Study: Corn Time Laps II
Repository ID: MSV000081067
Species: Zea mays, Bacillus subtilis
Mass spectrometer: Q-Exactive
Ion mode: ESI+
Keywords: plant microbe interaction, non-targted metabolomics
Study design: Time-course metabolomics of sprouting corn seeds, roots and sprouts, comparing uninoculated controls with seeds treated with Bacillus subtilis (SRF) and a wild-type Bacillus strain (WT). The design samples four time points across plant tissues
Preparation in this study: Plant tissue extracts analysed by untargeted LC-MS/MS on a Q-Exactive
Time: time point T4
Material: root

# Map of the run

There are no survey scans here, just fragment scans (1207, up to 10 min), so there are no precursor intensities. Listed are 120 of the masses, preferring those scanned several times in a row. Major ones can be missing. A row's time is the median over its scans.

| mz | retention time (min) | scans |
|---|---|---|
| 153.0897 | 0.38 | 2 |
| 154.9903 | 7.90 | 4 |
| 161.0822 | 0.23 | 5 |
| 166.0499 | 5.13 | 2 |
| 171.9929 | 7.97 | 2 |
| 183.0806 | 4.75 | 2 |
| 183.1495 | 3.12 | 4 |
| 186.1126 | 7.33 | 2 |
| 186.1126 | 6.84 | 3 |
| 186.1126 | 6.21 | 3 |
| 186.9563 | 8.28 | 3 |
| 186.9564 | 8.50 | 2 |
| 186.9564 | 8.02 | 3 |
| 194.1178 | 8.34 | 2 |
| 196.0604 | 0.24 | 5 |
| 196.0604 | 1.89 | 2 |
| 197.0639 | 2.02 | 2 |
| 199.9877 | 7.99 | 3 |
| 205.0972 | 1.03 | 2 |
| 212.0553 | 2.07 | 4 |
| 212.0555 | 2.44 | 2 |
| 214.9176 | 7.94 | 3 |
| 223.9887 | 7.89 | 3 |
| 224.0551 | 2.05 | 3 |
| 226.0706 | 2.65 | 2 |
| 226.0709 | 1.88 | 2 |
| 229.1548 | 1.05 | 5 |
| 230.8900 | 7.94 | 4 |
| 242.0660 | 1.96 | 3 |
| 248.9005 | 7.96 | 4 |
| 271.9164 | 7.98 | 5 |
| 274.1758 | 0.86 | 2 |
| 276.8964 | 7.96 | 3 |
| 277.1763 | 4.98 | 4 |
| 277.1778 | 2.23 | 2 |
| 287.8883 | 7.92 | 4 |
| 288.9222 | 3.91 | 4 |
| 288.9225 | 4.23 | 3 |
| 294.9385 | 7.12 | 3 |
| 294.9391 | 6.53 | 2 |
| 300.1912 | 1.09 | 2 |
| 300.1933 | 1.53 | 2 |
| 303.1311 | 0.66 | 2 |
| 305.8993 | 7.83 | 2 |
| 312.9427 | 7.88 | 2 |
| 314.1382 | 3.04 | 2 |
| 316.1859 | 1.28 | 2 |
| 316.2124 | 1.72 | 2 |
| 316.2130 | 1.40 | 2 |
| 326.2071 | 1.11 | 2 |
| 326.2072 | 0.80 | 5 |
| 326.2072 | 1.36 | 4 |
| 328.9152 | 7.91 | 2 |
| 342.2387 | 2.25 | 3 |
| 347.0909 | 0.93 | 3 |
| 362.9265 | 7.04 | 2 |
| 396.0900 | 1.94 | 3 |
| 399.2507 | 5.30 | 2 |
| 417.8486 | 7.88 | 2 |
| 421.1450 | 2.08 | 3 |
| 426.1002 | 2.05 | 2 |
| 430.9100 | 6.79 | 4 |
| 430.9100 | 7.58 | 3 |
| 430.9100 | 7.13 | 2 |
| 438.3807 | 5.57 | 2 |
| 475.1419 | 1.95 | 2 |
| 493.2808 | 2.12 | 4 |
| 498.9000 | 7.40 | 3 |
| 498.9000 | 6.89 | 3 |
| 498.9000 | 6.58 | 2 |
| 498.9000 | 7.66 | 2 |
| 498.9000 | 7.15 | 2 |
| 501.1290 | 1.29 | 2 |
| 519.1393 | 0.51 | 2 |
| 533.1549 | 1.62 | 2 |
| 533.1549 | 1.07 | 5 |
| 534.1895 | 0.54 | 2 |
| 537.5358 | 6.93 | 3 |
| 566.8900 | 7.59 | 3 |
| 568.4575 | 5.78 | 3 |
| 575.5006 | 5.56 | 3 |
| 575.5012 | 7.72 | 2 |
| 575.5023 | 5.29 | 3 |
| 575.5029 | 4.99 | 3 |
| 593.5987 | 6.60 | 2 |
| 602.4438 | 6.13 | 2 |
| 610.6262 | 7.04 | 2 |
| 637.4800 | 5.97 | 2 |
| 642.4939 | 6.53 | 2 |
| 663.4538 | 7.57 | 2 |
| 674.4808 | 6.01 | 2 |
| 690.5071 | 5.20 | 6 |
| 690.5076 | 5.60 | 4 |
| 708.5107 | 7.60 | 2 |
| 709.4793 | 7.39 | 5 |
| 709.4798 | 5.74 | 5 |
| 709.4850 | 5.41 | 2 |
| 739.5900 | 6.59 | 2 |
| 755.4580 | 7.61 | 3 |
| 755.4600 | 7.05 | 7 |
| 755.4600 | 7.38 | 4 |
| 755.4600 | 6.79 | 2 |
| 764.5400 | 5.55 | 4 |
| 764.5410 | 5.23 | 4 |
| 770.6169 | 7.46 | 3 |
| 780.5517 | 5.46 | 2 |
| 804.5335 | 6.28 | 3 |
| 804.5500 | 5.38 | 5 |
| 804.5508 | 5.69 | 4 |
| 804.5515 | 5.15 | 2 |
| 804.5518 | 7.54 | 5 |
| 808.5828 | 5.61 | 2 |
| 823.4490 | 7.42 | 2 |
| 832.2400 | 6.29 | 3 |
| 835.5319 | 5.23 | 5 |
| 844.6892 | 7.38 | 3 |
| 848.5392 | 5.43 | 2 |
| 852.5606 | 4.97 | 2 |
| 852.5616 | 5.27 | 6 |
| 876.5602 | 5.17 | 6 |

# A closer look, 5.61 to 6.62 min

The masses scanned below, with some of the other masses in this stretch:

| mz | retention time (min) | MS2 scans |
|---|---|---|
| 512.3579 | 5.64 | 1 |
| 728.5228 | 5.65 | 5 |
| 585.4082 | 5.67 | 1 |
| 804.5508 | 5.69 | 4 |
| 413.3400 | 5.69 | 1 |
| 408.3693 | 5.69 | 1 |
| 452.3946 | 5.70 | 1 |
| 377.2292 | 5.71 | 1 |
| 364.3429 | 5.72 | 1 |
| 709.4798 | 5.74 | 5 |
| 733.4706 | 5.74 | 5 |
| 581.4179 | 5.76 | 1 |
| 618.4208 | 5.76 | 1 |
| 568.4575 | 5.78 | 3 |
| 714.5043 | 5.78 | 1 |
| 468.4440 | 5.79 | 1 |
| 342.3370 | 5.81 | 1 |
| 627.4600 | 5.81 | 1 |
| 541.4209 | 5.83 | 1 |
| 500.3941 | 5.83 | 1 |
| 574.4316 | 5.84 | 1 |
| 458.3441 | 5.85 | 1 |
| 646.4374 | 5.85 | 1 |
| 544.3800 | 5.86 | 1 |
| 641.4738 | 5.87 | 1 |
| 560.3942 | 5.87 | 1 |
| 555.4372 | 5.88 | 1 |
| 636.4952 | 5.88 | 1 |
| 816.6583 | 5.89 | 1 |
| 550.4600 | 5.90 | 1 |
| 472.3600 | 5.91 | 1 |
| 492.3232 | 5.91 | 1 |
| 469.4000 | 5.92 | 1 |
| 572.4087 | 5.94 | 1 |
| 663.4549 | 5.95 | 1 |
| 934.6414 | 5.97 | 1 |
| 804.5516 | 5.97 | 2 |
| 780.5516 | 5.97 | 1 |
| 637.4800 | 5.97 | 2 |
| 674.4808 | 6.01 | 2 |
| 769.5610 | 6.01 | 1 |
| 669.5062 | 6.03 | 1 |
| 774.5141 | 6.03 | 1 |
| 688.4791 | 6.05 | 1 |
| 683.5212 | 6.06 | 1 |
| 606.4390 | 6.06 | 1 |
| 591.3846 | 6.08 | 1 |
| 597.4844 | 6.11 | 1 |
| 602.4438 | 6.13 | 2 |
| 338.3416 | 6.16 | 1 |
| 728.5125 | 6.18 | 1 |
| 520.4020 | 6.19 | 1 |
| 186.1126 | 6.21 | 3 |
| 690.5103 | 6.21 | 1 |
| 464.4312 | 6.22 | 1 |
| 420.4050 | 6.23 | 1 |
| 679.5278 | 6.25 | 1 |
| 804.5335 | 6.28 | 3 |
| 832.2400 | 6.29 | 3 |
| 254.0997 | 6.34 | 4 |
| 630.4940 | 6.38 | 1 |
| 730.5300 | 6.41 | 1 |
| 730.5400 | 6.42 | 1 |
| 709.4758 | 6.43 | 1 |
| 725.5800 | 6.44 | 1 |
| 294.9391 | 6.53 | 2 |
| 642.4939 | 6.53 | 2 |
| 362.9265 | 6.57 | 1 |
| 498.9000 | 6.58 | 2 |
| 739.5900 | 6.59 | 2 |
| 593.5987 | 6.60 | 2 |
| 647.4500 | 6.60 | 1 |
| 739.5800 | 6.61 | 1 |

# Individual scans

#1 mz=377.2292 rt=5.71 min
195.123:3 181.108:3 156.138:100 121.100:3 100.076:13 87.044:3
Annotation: Fragments with one fitting formula: 156.138 C9H18NO+, 100.076 C5H10NO+. Candidate ion formulas, none certain: C17H33N2O7+ 0.24.

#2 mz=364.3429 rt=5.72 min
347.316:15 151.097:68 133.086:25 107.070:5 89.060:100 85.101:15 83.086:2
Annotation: Tentatively 2-[2-(2-tetradecoxyethoxy)ethoxy]ethanol, CCCCCCCCCCCCCCOCCOCCOCCO or a related isomer (C20H42O4, [M+NH4]+). Estimated probability 0.61.
Peak assignments: 85.101: C6H13+; 107.070: C4H11O3+; 151.097: C6H15O4+; 347.316: C20H43O4+

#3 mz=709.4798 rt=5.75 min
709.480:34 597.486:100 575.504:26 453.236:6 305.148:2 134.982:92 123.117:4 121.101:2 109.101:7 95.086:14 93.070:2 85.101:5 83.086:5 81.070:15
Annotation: Likely formula C38H71O8P ([M+Na]+, ion C38H71NaO8P+). Estimated probability 0.99.
Peak assignments: 81.070: C6H9+; 83.086: C6H11+; 85.101: C6H13+; 95.086: C7H11+; 109.101: C8H13+; 134.982: CH5NaO4P+; 453.236: C22H39NaO6P+; 575.504: C37H67O4+; 709.480: C38H71NaO8P+ precursor

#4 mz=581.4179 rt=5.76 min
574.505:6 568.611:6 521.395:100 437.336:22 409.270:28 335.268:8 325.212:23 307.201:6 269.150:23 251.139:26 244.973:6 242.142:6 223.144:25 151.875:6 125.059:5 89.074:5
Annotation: Losses from the precursor: C2H4O2 to 521.395. Candidate ion formulas, none certain: C32H57N2O7+ 0.14.

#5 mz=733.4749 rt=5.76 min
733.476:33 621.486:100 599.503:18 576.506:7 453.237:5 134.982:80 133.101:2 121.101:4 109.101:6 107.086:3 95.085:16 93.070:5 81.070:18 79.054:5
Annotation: Tentative composition C40H71NaO8P+. Estimated probability 0.76.
Peak assignments: 79.054: C6H7+; 81.070: C6H9+; 93.070: C7H9+; 95.085: C7H11+; 109.101: C8H13+; 134.982: CH5NaO4P+; 453.237: C22H39NaO6P+; 733.476: C40H71NaO8P+ precursor

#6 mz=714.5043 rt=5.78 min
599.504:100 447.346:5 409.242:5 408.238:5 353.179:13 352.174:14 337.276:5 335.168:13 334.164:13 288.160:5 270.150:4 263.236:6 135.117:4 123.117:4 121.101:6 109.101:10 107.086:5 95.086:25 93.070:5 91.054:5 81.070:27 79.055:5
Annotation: Tentative composition C39H73NO8P+. A better scan would help confirm this. Estimated probability 0.77.
Peak assignments: 79.055: C6H7+; 81.070: C6H9+; 91.054: C7H7+; 93.070: C7H9+; 95.086: C7H11+; 107.086: C8H11+; 109.101: C8H13+; 121.101: C9H13+; 123.117: C9H15+; 135.117: C10H15+; 263.236: C18H31O+; 288.160: C17H22NO3+; 334.164: C18H24NO5+; 447.346: C28H47O4+

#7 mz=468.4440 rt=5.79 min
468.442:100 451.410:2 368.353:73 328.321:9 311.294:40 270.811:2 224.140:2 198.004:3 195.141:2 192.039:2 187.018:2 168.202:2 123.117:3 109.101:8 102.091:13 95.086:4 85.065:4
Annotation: Tentatively CCCCCCCCCCCCCCCCCC(=O)OCCN1C(C)(C)CC(O)CC1(C)C or a related isomer (C29H57NO3, [M+H]+). Estimated probability 0.70.
Peak assignments: 85.065: C5H9O+; 95.086: C7H11+; 102.091: C5H12NO+; 109.101: C8H13+; 123.117: C9H15+; 311.294: C20H39O2+; 328.321: C20H42NO2+; 368.353: C23H46NO2+; 468.442: C29H58NO3+ precursor

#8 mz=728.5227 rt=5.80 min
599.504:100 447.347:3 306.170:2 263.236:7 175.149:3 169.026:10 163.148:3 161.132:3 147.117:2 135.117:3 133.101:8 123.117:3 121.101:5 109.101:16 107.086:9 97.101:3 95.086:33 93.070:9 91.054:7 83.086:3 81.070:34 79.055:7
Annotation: Likely CCCCCC=CCC=CCCCCCCCC(=O)OCC(COP(=O)(O)OC)OC(=O)CCCCCCCC=CCC=CCCCCC or a close isomer (C40H71O8P, [M+NH4]+). Estimated probability 0.74.
Peak assignments: 79.055: C6H7+; 81.070: C6H9+; 91.054: C7H7+; 93.070: C7H9+; 95.086: C7H11+; 107.086: C8H11+; 109.101: C8H13+; 121.101: C9H13+; 133.101: C10H13+; 169.026: C4H10O5P+; 263.236: C18H31O+; 599.504: C39H67O4+

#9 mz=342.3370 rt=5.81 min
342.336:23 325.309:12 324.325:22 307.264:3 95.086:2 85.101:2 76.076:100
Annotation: Tentatively N-(2-hydroxypropyl)octadecanamide, CCCCCCCCCCCCCCCCCC(=O)NCC(C)O or a related isomer (C21H43NO2, [M+H]+). Estimated probability 0.58.
Peak assignments: 76.076: C3H10NO+; 324.325: C21H42NO+; 325.309: C21H41O2+; 342.336: C21H44NO2+ precursor

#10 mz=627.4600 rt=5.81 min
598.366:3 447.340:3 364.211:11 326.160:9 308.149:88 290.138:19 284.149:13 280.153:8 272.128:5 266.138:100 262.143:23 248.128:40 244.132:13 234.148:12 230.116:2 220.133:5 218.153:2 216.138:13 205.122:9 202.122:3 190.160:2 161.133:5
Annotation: Tentative composition C37H64NaO6+. This ion alone may not settle the call. Some main peaks are unassigned, so the spectrum may be mixed.

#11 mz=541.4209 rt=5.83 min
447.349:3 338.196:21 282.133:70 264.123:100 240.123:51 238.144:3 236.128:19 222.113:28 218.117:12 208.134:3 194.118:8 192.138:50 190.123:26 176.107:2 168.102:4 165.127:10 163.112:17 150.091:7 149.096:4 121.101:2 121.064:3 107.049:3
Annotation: Candidate ion formulas, none certain: C30H57N2O6+ 0.67. Top candidate: [M+NH4]+ of C30H53NO6. If C30H57N2O6+: peaks explained: 282.133 C14H20NO5+, 264.123 C14H18NO4+, 240.123 C12H18NO4+, 236.128 C13H18NO3+, 222.113 C12H16NO3+, 218.117 C13H16NO2+, 194.118 C11H16NO2+, 192.138 C12H18NO+, 190.123 C12H16NO+, 168.102 C9H14NO2+, 165.127 C11H17O+, 163.112 C11H15O+, 150.091 C9H12NO+, 149.096 C10H13O+.

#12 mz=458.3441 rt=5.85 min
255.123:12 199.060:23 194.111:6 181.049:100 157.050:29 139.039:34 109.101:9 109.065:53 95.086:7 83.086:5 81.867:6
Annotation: Tentative composition C23H49NNaO6+. This ion alone may not settle the call.

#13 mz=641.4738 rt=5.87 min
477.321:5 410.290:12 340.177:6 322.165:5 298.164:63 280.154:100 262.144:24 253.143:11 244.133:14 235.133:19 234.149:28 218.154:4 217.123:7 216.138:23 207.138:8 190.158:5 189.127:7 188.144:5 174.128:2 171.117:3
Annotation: Tentative composition C35H65N2O8+. Estimated probability 0.67.
Peak assignments: 188.144: C13H18N+; 189.127: C13H17O+; 190.158: C13H20N+; 207.138: C13H19O2+; 216.138: C14H18NO+; 217.123: C14H17O2+; 234.149: C14H20NO2+; 235.133: C14H19O3+; 244.133: C15H18NO2+; 253.143: C14H21O4+; 262.144: C15H20NO3+; 280.154: C15H22NO4+; 298.164: C15H24NO5+; 322.165: C17H24NO5+; 340.177: C17H26NO6+; 410.290: C23H40NO5+

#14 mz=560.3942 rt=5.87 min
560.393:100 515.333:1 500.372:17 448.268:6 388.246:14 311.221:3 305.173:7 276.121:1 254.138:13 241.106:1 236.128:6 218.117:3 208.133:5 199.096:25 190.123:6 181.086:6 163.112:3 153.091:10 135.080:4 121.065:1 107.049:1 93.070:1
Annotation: Losses from the precursor: C2H4O2 to 500.372. Fragments with one fitting formula: 163.112 C11H15O+, 135.080 C9H11O+, 121.065 C8H9O+.

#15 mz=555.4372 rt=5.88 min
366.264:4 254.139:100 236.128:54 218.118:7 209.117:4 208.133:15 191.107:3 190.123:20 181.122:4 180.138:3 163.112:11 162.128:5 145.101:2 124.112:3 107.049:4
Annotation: Tentative composition C31H59N2O6+. Estimated probability 0.57.
Peak assignments: 107.049: C7H7O+; 162.128: C11H16N+; 163.112: C11H15O+; 190.123: C12H16NO+; 208.133: C12H18NO2+; 218.118: C13H16NO2+; 236.128: C13H18NO3+; 254.139: C13H20NO4+; 366.264: C21H36NO4+

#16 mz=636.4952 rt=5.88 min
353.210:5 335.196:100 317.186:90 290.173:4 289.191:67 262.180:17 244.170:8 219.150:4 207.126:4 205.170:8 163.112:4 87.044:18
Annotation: Fragments with one fitting formula: 87.044 C4H7O2+. Candidate ion formulas, none certain: C36H66N3O6+ 0.17.

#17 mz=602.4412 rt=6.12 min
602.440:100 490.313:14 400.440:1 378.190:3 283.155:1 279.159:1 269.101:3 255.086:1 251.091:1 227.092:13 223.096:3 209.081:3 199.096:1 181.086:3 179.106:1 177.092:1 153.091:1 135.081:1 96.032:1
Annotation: Tentative composition C34H61NNaO6+. A better scan would help confirm this. Estimated probability 0.70.
Peak assignments: 135.081: C9H11O+; 153.091: C9H13O2+; 177.092: C11H13O2+; 179.106: C11H15O2+; 181.086: C10H13O3+; 199.096: C10H15O4+; 209.081: C11H13O4+; 223.096: C12H15O4+; 227.092: C11H15O5+; 251.091: C13H15O5+; 255.086: C12H15O6+; 269.101: C13H17O6+; 279.159: C16H23O4+; 283.155: C15H23O5+; 378.190: C18H29NNaO6+; 490.313: C26H45NNaO6+; 602.440: C34H61NNaO6+ precursor

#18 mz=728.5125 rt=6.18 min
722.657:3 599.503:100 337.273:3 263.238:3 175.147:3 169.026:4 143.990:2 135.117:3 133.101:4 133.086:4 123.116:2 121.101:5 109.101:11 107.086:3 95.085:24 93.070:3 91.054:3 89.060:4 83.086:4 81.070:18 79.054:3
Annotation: Fragments with one fitting formula: 109.101 C8H13+, 95.085 C7H11+, 81.070 C6H9+. Candidate ion formulas, none certain: C43H70NO8+ 0.17.

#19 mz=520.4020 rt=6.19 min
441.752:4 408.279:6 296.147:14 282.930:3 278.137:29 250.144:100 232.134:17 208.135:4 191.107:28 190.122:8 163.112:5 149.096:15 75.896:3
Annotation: Fragments with one fitting formula: 149.096 C10H13O+. Candidate ion formulas, none certain: C28H58NO5S+ 0.25; C31H54NO5+ 0.22.

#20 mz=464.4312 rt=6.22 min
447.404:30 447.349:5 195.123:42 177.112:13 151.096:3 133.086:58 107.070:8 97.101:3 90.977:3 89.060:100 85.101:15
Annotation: Tentatively 2-[2-[2-(2-octadecoxyethoxy)ethoxy]ethoxy]ethanol, CCCCCCCCCCCCCCCCCCOCCOCCOCCOCCO or a related isomer (C26H54O5, [M+NH4]+). Estimated probability 0.69.
Peak assignments: 85.101: C6H13+; 107.070: C4H11O3+; 195.123: C8H19O5+; 447.404: C26H55O5+

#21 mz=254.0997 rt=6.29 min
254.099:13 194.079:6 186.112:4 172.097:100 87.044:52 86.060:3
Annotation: Tentatively 2-[acetyl(2-acetyloxyethyl)amino]ethyl acetate, CC(=O)OCCN(CCOC(C)=O)C(C)=O (C10H17NO5, [M+Na]+). Estimated probability 0.65. Class: Carboxylic acids and derivatives.
Structure candidates for C10H17NO5 [M+Na]+, most likely first: 65% 2-[acetyl(2-acetyloxyethyl)amino]ethyl acetate, CC(=O)OCCN(CCOC(C)=O)C(C)=O; 35% other
Peak assignments: 87.044: C4H7O2+; 172.097: C8H14NO3+; 194.079: C8H13NNaO3+; 254.099: C10H17NNaO5+ precursor

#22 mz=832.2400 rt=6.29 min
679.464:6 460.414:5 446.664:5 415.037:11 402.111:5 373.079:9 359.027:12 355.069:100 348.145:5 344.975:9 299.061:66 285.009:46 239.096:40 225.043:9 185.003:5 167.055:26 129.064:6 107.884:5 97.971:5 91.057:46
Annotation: Reads as siloxane background ion. Estimated probability 0.95.

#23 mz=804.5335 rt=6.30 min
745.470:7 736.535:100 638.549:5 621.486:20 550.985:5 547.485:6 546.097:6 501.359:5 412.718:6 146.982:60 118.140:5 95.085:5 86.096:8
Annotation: Fragments with one fitting formula: 95.085 C7H11+, 86.096 C5H12N+.

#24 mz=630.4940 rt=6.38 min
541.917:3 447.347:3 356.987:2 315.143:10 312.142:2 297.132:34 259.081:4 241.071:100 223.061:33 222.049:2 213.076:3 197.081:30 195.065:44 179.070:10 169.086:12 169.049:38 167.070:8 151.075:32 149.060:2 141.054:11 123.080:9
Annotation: Likely formula C35H64O8 ([M+NH4]+, ion C35H68NO8+). Estimated probability 0.82.
Peak assignments: 123.080: C8H11O+; 141.054: C7H9O3+; 151.075: C9H11O2+; 167.070: C9H11O3+; 169.049: C8H9O4+; 169.086: C9H13O3+; 179.070: C10H11O3+; 195.065: C10H11O4+; 197.081: C10H13O4+; 223.061: C11H11O5+; 241.071: C11H13O6+; 259.081: C11H15O7+; 297.132: C15H21O6+; 315.143: C15H23O7+

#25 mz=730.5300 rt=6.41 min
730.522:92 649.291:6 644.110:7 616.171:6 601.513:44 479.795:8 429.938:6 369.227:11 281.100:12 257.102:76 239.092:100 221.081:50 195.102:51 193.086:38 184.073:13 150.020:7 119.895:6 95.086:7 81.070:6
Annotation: Tentatively CCCCCC=CCC=CCCCCCCCC(=O)OCC(COP(=O)(O)OC)OC(=O)CCCCCCCC=CCC=CCCCCC or a related isomer (C40H71O8P, [M+NH4]+). What was isolated is the M+2 isotope of that ion. Estimated probability 0.58.

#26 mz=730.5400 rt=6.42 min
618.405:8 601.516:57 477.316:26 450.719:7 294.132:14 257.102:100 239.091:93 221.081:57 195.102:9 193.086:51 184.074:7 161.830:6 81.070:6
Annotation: Tentative composition C40H77NO8P+. A better scan would help confirm this. Estimated probability 0.75.
Peak assignments: 81.070: C6H9+; 184.074: C5H15NO4P+; 193.086: C11H13O3+; 195.102: C11H15O3+; 221.081: C12H13O4+; 239.091: C12H15O5+

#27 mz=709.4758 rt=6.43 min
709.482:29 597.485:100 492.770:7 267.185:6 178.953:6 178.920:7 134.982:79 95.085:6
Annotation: Tentatively CCCCCC=CCC=CCCCCCCCC(=O)OC(COC(=O)CCCCCCCCCCCCCCC)COP(=O)(O)OC or a related isomer (C38H71O8P, [M+Na]+). A better scan would help confirm this. Estimated probability 0.65.
Structure candidates for C38H71O8P [M+Na]+, most likely first: 18% CCCCCC=CCC=CCCCCCCCC(=O)OC(COC(=O)CCCCCCCCCCCCCCC)COP(=O)(O)OC; 8% CCCC=CCC=CCCCCCCCC(=O)OC(COC(=O)CCCCCCCCCCCCCCCCC)COP(=O)(O)OC; 4% CCCCCCC=CCC=CCCCCCCCC(=O)OC(COC(=O)CCCCCCCCCCCCCC)COP(=O)(O)OC; 4% CCCCCC=CCC=CCCCCCCCCCC(=O)OC(COC(=O)CCCCCCCCCCCCC)COP(=O)(O)OC; 3% CCCCCCC=CCC=CCCCCCCCCCC(=O)OC(COC(=O)CCCCCCCCCCCC)COP(=O)(O)OC; 63% other
Peak assignments: 95.085: C7H11+; 134.982: CH5NaO4P+; 709.482: C38H71NaO8P+ precursor

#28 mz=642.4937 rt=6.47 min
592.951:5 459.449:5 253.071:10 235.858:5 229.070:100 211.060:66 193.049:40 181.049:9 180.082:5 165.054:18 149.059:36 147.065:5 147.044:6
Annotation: Tentative composition C36H68NO8+. Estimated probability 0.67.
Structure candidates for C36H64O8 [M+NH4]+, most likely first: 11% CC(C)CCCCCCCCCCOC(=O)C1CC(C(=O)O)C(C(=O)O)CC1C(=O)OCCCCCCCCCCC(C)C; 89% other
Peak assignments: 147.044: C9H7O2+; 147.065: C6H11O4+; 149.059: C9H9O2+; 165.054: C9H9O3+; 180.082: C13H10N+; 181.049: C9H9O4+; 193.049: C10H9O4+; 211.060: C10H11O5+; 229.070: C10H13O6+; 253.071: C12H13O6+

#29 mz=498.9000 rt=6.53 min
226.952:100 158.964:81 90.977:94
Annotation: Reads as salt cluster ion. Estimated probability 0.96.

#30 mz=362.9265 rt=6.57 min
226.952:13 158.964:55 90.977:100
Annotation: Reads as salt cluster ion. Estimated probability 0.94.

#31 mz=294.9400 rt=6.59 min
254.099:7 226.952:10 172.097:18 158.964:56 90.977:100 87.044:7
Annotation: Reads as salt cluster ion. Estimated probability 0.80.

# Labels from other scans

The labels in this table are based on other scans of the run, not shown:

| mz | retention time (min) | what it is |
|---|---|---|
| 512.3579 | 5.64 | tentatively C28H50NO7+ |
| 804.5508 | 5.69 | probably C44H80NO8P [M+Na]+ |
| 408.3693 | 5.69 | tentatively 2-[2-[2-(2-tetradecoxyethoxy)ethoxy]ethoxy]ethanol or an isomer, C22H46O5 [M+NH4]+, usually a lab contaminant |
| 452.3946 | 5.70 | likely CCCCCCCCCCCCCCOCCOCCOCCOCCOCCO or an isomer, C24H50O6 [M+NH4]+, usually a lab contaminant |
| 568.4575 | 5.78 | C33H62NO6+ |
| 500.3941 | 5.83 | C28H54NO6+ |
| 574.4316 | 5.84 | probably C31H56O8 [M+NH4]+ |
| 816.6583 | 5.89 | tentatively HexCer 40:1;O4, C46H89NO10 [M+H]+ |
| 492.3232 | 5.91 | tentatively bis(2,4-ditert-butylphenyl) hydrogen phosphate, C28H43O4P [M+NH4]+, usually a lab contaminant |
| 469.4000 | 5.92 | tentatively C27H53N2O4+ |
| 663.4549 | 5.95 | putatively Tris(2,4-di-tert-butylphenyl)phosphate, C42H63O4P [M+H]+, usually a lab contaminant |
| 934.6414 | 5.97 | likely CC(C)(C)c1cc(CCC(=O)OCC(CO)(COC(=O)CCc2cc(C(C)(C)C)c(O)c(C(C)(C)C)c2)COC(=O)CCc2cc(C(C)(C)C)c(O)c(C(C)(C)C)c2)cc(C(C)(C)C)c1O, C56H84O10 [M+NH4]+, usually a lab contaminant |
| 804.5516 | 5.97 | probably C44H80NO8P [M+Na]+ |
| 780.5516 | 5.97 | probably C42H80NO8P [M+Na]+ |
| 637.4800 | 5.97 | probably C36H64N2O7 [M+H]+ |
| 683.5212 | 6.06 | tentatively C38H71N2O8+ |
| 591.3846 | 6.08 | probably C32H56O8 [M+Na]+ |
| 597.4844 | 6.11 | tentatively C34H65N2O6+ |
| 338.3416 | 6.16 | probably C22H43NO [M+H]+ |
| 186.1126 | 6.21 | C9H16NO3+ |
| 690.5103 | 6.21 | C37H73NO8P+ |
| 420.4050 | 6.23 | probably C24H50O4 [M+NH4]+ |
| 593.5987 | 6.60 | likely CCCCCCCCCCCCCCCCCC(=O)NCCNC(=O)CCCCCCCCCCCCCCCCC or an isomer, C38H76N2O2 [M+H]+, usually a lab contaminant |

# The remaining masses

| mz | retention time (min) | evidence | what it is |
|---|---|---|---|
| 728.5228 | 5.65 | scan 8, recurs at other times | likely CCCCCC=CCC=CCCCCCCCC(=O)OCC(COP(=O)(O)OC)OC(=O)CCCCCCCC=CCC=CCCCCC or an isomer, C40H71O8P [M+NH4]+ (perhaps background, or a peak's tail) |
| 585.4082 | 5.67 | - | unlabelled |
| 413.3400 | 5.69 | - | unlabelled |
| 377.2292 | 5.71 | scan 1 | unlabelled |
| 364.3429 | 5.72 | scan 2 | tentatively 2-[2-(2-tetradecoxyethoxy)ethoxy]ethanol or an isomer, C20H42O4 [M+NH4]+, usually a lab contaminant |
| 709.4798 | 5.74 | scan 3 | probably C38H71O8P [M+Na]+ |
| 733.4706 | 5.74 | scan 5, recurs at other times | tentatively C40H71NaO8P+ (perhaps background, or a peak's tail) |
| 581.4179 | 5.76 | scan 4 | unlabelled |
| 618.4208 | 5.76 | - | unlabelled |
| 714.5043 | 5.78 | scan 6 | tentatively C39H73NO8P+ |
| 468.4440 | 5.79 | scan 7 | tentatively CCCCCCCCCCCCCCCCCC(=O)OCCN1C(C)(C)CC(O)CC1(C)C or an isomer, C29H57NO3 [M+H]+, usually a lab contaminant |
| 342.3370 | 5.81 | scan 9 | tentatively N-(2-hydroxypropyl)octadecanamide or an isomer, C21H43NO2 [M+H]+ |
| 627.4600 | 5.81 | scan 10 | tentatively C37H64NaO6+ (the spectrum may be mixed) |
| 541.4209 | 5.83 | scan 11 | unlabelled |
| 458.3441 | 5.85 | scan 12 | tentatively C23H49NNaO6+ |
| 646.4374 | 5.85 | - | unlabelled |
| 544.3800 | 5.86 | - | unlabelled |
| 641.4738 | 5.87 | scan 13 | tentatively C35H65N2O8+ |
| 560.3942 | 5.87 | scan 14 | unlabelled |
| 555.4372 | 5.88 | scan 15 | tentatively C31H59N2O6+ |
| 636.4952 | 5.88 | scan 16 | unlabelled |
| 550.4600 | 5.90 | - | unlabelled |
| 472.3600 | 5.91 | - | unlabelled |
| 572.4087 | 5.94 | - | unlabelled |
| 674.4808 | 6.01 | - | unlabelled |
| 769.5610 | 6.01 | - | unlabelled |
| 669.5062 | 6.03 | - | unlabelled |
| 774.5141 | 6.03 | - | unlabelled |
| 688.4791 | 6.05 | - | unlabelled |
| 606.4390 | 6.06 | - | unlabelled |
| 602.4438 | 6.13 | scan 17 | tentatively C34H61NNaO6+ |
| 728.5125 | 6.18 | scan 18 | unlabelled |
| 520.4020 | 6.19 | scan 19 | unlabelled |
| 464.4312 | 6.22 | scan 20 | tentatively 2-[2-[2-(2-octadecoxyethoxy)ethoxy]ethoxy]ethanol or an isomer, C26H54O5 [M+NH4]+, usually a lab contaminant |
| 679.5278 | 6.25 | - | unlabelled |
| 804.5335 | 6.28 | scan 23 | unlabelled |
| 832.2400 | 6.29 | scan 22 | probably a siloxane background ion |
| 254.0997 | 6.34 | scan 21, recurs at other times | tentatively 2-[acetyl(2-acetyloxyethyl)amino]ethyl acetate, C10H17NO5 [M+Na]+, usually a lab contaminant (perhaps background, or a peak's tail) |
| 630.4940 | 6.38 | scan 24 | probably C35H64O8 [M+NH4]+ |
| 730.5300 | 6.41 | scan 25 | perhaps an isotope peak of C40H75NO8P+ |
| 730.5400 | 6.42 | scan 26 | tentatively C40H77NO8P+ |
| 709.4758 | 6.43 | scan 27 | tentatively CCCCCC=CCC=CCCCCCCCC(=O)OC(COC(=O)CCCCCCCCCCCCCCC)COP(=O)(O)OC or an isomer, C38H71O8P [M+Na]+ |
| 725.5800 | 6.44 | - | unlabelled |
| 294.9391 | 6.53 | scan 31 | probably a salt cluster ion |
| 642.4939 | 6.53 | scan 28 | tentatively C36H68NO8+ |
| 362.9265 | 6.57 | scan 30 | probably a salt cluster ion |
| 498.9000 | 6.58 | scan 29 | probably a salt cluster ion |
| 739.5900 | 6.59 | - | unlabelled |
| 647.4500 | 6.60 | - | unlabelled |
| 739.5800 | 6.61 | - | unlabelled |